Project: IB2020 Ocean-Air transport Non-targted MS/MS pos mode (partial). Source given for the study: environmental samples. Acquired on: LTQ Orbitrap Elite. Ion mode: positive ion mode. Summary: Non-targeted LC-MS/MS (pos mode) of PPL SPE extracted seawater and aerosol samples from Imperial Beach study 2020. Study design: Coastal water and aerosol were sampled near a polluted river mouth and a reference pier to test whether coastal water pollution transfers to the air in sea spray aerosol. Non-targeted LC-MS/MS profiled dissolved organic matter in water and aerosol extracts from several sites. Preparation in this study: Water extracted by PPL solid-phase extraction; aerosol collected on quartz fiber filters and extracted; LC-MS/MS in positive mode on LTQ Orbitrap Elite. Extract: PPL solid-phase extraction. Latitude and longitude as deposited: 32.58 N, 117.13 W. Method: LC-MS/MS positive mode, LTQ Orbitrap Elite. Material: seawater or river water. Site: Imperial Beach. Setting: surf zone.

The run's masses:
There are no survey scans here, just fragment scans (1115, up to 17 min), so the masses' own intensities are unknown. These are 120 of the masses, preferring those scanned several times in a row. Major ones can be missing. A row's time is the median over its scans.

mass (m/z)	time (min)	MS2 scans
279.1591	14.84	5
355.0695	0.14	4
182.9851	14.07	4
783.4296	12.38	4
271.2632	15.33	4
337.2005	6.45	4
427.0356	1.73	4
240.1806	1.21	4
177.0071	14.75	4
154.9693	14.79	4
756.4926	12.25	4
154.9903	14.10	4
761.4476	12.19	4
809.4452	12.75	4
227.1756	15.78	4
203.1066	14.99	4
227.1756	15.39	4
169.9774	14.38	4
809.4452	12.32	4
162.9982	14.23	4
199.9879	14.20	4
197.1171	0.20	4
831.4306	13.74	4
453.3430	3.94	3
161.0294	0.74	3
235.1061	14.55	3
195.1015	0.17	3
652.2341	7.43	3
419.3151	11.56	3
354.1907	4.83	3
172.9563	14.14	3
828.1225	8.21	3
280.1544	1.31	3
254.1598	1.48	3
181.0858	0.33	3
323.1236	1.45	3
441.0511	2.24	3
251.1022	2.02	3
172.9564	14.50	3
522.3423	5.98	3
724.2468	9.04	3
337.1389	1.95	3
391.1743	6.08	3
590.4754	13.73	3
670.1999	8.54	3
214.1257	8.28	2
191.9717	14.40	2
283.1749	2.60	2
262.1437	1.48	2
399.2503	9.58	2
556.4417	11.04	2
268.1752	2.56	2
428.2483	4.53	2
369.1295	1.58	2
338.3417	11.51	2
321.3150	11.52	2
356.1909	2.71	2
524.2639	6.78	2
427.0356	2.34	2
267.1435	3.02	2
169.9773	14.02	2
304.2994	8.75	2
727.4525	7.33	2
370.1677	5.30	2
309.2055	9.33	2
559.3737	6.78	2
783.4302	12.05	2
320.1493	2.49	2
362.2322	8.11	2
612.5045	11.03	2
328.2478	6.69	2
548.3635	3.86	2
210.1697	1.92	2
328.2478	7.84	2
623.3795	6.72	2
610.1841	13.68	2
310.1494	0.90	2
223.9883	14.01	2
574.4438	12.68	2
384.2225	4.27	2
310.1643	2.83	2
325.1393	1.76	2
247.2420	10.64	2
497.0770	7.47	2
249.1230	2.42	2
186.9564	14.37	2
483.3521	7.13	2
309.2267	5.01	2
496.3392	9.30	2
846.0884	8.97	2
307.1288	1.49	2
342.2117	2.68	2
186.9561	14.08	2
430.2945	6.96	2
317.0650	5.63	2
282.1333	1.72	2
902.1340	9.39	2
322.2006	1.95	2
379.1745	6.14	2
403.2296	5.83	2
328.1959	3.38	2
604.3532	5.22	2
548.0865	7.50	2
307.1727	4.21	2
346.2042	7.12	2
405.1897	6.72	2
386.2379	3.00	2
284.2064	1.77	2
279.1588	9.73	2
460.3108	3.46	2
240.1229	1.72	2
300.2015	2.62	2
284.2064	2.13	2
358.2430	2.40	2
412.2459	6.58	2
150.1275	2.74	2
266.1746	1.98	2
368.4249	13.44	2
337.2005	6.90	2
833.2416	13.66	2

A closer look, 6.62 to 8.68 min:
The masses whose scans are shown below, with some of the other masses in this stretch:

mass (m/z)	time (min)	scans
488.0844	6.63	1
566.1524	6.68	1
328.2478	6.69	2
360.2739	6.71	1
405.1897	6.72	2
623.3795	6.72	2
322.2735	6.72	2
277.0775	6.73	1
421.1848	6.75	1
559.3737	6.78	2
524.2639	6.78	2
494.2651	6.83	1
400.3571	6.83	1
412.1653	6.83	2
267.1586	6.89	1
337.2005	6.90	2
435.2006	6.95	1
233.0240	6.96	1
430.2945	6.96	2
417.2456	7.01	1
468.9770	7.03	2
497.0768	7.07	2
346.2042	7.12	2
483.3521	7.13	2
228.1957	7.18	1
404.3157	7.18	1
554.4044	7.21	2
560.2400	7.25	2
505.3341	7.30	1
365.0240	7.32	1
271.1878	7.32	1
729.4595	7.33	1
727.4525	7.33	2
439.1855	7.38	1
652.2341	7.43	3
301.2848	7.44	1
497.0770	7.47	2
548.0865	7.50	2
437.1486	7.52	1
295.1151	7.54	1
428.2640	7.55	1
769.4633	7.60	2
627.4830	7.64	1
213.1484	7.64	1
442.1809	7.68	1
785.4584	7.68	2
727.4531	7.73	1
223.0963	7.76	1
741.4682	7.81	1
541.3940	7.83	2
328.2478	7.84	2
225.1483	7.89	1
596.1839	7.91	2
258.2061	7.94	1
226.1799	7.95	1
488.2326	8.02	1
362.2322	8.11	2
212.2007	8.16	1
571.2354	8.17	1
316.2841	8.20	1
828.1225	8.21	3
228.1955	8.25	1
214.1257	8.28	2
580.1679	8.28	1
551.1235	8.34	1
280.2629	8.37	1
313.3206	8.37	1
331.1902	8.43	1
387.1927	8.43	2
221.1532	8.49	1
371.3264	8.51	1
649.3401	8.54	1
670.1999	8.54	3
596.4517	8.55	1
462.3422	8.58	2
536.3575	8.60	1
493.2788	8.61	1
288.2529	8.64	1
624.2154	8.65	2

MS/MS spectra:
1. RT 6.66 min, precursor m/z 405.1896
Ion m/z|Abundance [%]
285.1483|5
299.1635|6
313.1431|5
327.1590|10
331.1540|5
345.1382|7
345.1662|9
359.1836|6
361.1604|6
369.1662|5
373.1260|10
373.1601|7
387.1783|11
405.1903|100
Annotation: Mass differences fit H2O to 387.1783, 2 H2O to 369.1662, CH2O2 to 359.1836, C2H4O2 to 345.1662. Assigned product ions: 387.1783 C22H27O6+, 359.1836 C21H27O5+, 299.1635 C19H23O3+. Ion C22H29O7+, likely [M+H]+ of C22H28O7; structure open.

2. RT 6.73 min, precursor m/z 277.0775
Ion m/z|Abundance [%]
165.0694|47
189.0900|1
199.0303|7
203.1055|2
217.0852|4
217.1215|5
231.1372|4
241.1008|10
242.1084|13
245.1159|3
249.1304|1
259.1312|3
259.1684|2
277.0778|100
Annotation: Mass differences fit HCl to 241.1008, C6H6 to 199.0303. Fragments: 241.1008 C19H13+, 199.0303 C13H8Cl+, 165.0694 C13H9+. Tentatively (2-Chlorophenyl)diphenylmethanol, OC(c1ccccc1)(c1ccccc1)c1ccccc1Cl (C19H15ClO, [M+H-H2O]+). Estimated probability 0.68. Likely class: Triphenyl compounds.
Candidates, with the chance of each:
  (2-Chlorophenyl)diphenylmethanol, OC(c1ccccc1)(c1ccccc1)c1ccccc1Cl as [M+H-H2O]+ 68%
  (4-chlorophenyl)-diphenylmethanol, OC(c1ccccc1)(c1ccccc1)c1ccc(Cl)cc1 as [M+H-H2O]+ 7%
  9-(2-chlorophenyl)-9H-fluorene, Clc1ccccc1C1c2ccccc2-c2ccccc21 as [M+H]+ 7%
  other 18%

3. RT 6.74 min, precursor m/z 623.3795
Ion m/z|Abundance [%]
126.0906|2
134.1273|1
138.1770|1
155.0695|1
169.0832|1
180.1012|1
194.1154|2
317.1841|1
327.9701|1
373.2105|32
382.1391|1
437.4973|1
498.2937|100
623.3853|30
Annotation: Assigned ions: 498.2937 C28H40N3O5+, 373.2105 C21H29N2O4+. Ion C35H51N4O6+, likely [M+H]+ of C35H50N4O6; structure open. Estimated probability 0.84. Likely class: Tetrapyrroles and derivatives.

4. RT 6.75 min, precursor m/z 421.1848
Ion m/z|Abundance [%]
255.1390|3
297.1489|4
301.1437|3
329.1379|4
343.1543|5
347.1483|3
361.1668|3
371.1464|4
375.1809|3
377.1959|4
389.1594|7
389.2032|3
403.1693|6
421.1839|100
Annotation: Fragment formulas: 371.1464 C21H23O6+, 347.1483 C19H23O6+, 329.1379 C19H21O5+. Composition C22H29O8+; not identified further.

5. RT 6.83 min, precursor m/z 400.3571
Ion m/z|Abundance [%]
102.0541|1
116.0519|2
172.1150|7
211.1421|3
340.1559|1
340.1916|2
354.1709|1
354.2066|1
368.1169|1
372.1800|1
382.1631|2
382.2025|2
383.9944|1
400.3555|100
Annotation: By mass alone: 102.0541 C4H8NO2+. No formula scored well. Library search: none.

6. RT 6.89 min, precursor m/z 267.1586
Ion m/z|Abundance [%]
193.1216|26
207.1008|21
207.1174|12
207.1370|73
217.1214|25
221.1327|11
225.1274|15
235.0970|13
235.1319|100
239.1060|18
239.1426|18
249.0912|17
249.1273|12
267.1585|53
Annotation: Mass differences fit CH4O to 235.1319, C2H4O2 to 207.1370. Composition C15H23O4+; not identified further. This scan alone may not settle the call. Estimated probability 0.95.
Candidates for C15H22O4 [M+H]+, with the chance of each:
  CC1=COC2OC3(C)CCC4C(C)CCC1C24OO3 39%
  Mycosphine C, CCC(C)C1=C(OC)C(=O)C(C)(CC)C(=O)C1=CO 3%
  other 58%

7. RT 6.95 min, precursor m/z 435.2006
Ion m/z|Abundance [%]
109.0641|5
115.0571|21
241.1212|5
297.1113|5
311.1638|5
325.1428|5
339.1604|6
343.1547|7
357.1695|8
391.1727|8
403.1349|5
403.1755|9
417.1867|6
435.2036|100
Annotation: By mass alone: 109.0641 C7H9O+. No formula scored well. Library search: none.

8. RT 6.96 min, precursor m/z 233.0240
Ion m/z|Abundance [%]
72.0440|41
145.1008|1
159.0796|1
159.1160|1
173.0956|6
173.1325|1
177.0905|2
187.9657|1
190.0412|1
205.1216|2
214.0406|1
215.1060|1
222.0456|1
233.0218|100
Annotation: [M+H]+ of C9H10Cl2N2O, probably Diuron, CN(C)C(=O)Nc1ccc(Cl)c(Cl)c1. Estimated probability 0.88. Likely class: Benzene and substituted derivatives.
Candidates for C9H10Cl2N2O [M+H]+, with the chance of each:
  Diuron, CN(C)C(=O)Nc1ccc(Cl)c(Cl)c1 88%
  other 12%

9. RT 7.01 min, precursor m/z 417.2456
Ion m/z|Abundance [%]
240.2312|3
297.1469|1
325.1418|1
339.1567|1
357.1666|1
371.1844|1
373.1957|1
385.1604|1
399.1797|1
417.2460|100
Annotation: Ion formula probably C19H38NaO8+. This scan alone may not settle the call.

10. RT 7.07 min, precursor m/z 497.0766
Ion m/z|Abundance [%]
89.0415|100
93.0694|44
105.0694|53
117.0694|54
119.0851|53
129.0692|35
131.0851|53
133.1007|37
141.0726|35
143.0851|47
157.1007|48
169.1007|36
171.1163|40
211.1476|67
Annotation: By mass alone: 157.1007 C12H13+, 131.0851 C10H11+, 119.0851 C9H11+, 117.0694 C9H9+, 105.0694 C8H9+. No formula scored well. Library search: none.

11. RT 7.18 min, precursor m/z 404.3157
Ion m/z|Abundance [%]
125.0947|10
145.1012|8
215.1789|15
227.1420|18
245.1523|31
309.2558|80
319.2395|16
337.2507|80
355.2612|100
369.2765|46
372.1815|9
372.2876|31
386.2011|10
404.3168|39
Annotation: Mass differences fit CH4O to 372.2876, H2O + NH3 to 369.2765. Peaks explained: 355.2612 C24H35O2+, 309.2558 C23H33+. [M+H]+ of C25H41NO3; a weak lead is COC(=O)CCC(C)C1CCC2C3CCC4CC(N)CCC4(C)C3CC(=O)C12C or something close to it. Estimated probability 0.51. Likely class: Steroids and steroid derivatives.
Candidates, with the chance of each:
  COC(=O)CCC(C)C1CCC2C3CCC4CC(N)CCC4(C)C3CC(=O)C12C as [M+H]+ 37%
  COC(=O)CCC(C)C1CCC2C3CCC4CCCCC4(C)C3=CC(=O)C12C as [M+NH4]+ 9%
  other 54%

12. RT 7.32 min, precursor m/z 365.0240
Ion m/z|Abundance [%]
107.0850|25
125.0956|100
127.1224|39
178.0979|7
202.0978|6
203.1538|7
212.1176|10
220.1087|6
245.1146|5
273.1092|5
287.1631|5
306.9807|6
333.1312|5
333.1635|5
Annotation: By mass alone: 127.1224 C7H15N2+, 125.0956 C8H13O+, 107.0850 C8H11+. No formula scored well. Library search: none.

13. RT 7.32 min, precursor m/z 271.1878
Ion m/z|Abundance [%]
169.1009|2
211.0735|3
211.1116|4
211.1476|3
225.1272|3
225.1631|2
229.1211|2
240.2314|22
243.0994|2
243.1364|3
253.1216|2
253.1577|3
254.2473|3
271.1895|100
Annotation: No formula scored well. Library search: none.

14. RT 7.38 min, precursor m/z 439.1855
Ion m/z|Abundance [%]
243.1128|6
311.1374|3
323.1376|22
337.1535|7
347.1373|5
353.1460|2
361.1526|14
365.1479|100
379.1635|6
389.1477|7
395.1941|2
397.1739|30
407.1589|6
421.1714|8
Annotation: Mass differences fit C2H2O to 397.1739. Peaks explained: 397.1739 C22H25N2O5+, 389.1477 C23H21N2O4+, 365.1479 C21H21N2O4+, 361.1526 C22H21N2O3+, 337.1535 C20H21N2O3+, 323.1376 C19H19N2O3+. Ion C24H27N2O6+, likely [M+H]+ of C24H26N2O6; structure open. Estimated probability 0.88.

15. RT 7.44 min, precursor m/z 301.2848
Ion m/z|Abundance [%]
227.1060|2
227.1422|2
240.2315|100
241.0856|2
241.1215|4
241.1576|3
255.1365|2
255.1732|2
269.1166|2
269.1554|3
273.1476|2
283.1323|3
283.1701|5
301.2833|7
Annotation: Ion C17H37N2O2+, likely [M+H]+ of C17H36N2O2; structure open. Estimated probability 0.85.
Candidates for C17H36N2O2 [M+H]+, with the chance of each:
  lauramidopropyl dimethylamine oxide, CCCCCCCCCCCC(=O)NCCC[N+](C)(C)[O-] 49%
  other 51%

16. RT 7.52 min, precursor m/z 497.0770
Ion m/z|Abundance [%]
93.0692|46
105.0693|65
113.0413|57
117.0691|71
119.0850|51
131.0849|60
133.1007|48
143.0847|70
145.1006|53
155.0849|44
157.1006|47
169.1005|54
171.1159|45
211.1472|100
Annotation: Candidate ion formulas, none certain: C17H21O17+, score 0.88; C18H25O12S2+, score 0.09. Assuming C17H21O17+: fragments: 143.0847 C11H11+, 131.0849 C10H11+, 117.0691 C9H9+, 105.0693 C8H9+. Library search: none.

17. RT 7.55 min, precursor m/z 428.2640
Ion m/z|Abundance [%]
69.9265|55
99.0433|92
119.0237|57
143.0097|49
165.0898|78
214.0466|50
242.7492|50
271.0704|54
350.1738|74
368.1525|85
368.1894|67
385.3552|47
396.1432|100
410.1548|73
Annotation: Ion formula probably C22H38NO7+. This scan alone may not settle the call.

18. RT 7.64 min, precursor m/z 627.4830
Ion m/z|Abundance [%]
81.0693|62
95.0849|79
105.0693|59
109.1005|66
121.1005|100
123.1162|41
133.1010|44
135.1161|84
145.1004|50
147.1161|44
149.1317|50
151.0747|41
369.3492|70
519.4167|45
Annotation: Assigned ions: 135.1161 C10H15+, 121.1005 C9H13+, 109.1005 C8H13+, 95.0849 C7H11+. Ion C36H67O8+, likely [M+H]+ of C36H66O8; structure open. Estimated probability 0.83.

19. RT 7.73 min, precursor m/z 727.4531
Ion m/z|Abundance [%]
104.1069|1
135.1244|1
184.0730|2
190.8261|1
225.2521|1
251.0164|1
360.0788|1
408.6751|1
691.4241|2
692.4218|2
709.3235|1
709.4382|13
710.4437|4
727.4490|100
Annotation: Ion C41H63N2O9+, likely [M+H]+ of C41H62N2O9; structure open. This scan alone may not settle the call. Estimated probability 0.71.

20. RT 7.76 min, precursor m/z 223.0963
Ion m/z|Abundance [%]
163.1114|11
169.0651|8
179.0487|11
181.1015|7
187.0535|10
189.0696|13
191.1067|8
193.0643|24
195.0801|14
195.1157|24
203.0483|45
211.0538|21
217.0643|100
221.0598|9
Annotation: Composition C12H15O4+; not identified further. This scan alone may not settle the call.

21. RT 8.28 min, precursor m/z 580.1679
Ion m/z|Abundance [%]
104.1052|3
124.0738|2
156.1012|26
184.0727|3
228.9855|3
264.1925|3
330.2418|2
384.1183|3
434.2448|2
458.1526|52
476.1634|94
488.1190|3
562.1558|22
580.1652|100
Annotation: Mass differences fit H2O to 562.1558. By mass alone: 156.1012 C8H14NO2+. No formula scored well. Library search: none.

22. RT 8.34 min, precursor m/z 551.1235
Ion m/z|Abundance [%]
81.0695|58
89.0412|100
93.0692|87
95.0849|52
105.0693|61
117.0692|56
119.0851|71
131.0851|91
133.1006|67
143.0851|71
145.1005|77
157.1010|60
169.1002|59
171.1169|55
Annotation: By mass alone: 145.1005 C11H13+, 143.0851 C11H11+, 131.0851 C10H11+, 119.0851 C9H11+, 93.0692 C7H9+. No formula scored well. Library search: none.

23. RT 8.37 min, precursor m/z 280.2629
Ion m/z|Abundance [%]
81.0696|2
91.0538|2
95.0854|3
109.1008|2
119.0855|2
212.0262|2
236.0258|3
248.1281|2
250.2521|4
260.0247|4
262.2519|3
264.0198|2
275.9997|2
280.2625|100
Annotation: Mass differences fit H2O to 262.2519, CH2O to 250.2521. Peaks explained: 262.2519 C18H32N+, 250.2521 C17H32N+. Composition C18H34NO+; not identified further.

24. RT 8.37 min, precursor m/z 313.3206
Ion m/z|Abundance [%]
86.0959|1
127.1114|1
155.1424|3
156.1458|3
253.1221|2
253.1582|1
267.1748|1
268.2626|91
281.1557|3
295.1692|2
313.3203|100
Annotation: Mass differences fit C2H7N to 268.2626. [M+H]+ of C19H40N2O; a weak lead is N-[3-(dimethylamino)propyl]tetradecanamide, CCCCCCCCCCCCCC(=O)NCCCN(C)C or something close to it. Estimated probability 0.65. Likely class: Fatty Acyls.

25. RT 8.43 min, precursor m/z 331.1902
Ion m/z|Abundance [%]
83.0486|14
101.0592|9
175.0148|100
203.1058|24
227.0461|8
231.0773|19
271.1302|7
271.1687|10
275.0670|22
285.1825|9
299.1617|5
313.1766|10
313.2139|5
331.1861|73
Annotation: By mass alone: 101.0592 C5H9O2+, 83.0486 C5H7O+. No formula scored well. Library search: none.

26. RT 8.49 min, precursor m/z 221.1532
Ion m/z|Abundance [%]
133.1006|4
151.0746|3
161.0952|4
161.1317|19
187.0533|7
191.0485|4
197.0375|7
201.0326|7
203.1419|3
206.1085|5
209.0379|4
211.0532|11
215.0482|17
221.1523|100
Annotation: Mass differences fit H2O to 203.1419, C2H4O2 to 161.1317. Fragments: 161.1317 C12H17+, 161.0952 C11H13O+. Ion C14H21O2+, likely [M+H]+ of C14H20O2; structure open.

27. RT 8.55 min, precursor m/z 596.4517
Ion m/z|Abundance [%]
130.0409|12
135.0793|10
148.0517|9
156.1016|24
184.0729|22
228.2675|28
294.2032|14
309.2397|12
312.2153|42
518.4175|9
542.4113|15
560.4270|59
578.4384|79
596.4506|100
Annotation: Mass differences fit H2O to 578.4384. Fragments: 578.4384 C34H60NO6+, 560.4270 C34H58NO5+, 312.2153 C17H30NO4+. Ion C34H62NO7+, likely [M+H]+ of C34H61NO7; structure open. Estimated probability 0.84.

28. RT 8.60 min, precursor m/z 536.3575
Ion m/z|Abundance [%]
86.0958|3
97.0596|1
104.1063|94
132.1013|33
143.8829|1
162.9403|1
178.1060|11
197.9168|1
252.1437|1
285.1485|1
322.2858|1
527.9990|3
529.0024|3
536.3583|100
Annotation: Ion formula probably C30H50NO7+. This ion alone may not settle the call. Estimated probability 0.59.

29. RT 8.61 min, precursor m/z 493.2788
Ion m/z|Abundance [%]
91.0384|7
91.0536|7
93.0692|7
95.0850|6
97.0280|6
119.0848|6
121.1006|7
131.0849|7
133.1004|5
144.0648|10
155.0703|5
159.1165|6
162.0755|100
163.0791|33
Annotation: Composition C27H41O8+; not identified further. This scan alone may not settle the call. Much of the strong signal is not assigned to this ion.

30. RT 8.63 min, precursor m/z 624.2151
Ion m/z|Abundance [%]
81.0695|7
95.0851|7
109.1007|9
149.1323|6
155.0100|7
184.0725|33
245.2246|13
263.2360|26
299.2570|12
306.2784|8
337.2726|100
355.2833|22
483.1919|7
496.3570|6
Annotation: By mass alone: 149.1323 C11H17+, 109.1007 C8H13+, 95.0851 C7H11+, 81.0695 C6H9+. No formula scored well. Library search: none.

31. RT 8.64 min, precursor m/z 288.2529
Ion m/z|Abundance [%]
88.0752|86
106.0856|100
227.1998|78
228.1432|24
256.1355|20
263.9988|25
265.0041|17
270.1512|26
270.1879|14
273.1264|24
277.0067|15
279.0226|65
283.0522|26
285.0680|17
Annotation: Fragments: 227.1998 C14H27O2+, 106.0856 C4H12NO2+, 88.0752 C4H10NO+. Lauryl diethanolamide, CCCCCCCCCCCC(=O)N(CCO)CCO or a close isomer (C16H33NO3, [M+H]+).

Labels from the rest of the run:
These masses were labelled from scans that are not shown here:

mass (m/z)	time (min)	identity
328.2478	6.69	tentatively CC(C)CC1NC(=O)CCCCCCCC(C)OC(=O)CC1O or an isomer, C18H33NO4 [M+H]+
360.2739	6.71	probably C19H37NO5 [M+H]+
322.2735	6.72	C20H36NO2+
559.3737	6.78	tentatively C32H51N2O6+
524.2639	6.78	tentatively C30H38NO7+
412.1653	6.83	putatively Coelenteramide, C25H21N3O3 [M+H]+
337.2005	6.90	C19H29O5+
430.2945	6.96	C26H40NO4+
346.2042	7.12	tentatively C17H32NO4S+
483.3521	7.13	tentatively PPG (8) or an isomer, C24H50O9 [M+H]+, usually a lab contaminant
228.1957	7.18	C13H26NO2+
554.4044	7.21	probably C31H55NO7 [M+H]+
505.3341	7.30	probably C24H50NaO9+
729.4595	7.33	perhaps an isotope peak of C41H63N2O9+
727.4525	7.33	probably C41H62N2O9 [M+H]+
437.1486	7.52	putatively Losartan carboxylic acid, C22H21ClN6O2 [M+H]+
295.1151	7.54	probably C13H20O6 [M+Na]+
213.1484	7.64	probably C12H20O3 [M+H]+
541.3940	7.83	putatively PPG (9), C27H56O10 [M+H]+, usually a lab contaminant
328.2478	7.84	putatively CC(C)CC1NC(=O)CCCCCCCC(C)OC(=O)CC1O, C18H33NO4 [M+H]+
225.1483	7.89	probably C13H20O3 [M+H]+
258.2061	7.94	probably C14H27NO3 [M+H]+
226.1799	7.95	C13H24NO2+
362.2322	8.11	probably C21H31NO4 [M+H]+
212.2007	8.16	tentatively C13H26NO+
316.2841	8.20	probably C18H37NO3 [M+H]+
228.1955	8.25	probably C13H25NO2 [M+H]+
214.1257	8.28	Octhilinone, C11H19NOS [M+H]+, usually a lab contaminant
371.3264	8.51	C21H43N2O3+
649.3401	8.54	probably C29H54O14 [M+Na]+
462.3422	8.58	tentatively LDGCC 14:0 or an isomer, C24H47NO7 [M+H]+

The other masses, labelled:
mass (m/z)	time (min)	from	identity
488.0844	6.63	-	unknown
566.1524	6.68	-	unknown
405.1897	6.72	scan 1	probably C22H28O7 [M+H]+
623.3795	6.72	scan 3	probably C35H50N4O6 [M+H]+
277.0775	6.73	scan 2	tentatively (2-Chlorophenyl)diphenylmethanol, C19H15ClO [M+H-H2O]+
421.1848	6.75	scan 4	probably C22H29O8+
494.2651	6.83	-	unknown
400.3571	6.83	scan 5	unknown
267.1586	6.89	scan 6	probably C15H23O4+
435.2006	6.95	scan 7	unknown
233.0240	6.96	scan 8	likely Diuron, C9H10Cl2N2O [M+H]+
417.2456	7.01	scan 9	tentatively C19H38NaO8+
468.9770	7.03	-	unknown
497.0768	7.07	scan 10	unknown
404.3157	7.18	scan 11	tentatively COC(=O)CCC(C)C1CCC2C3CCC4CC(N)CCC4(C)C3CC(=O)C12C or an isomer, C25H41NO3 [M+H]+
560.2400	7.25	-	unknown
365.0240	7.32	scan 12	unknown
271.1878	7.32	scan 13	unknown
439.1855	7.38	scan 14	probably C24H26N2O6 [M+H]+
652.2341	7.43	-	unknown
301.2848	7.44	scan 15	probably C17H36N2O2 [M+H]+
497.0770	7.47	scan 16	unknown
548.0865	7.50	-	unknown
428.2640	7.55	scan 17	tentatively C22H38NO7+
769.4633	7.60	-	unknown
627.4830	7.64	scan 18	probably C36H66O8 [M+H]+
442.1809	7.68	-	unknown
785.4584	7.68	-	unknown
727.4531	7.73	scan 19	probably C41H62N2O9 [M+H]+
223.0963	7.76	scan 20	probably C12H15O4+
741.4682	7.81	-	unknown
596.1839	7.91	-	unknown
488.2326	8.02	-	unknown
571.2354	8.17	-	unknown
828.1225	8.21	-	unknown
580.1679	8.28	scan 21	unknown
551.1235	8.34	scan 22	unknown
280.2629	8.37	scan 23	probably C18H34NO+
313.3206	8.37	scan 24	tentatively N-[3-(dimethylamino)propyl]tetradecanamide or an isomer, C19H40N2O [M+H]+, usually a lab contaminant
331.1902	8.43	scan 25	unknown
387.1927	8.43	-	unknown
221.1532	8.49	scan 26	probably C14H20O2 [M+H]+
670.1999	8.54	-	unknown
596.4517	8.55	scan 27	probably C34H61NO7 [M+H]+
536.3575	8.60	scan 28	tentatively C30H50NO7+
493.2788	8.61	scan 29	probably C27H41O8+ (the spectrum may be mixed)
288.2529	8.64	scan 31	likely Lauryl diethanolamide or an isomer, C16H33NO3 [M+H]+, usually a lab contaminant
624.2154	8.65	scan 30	unknown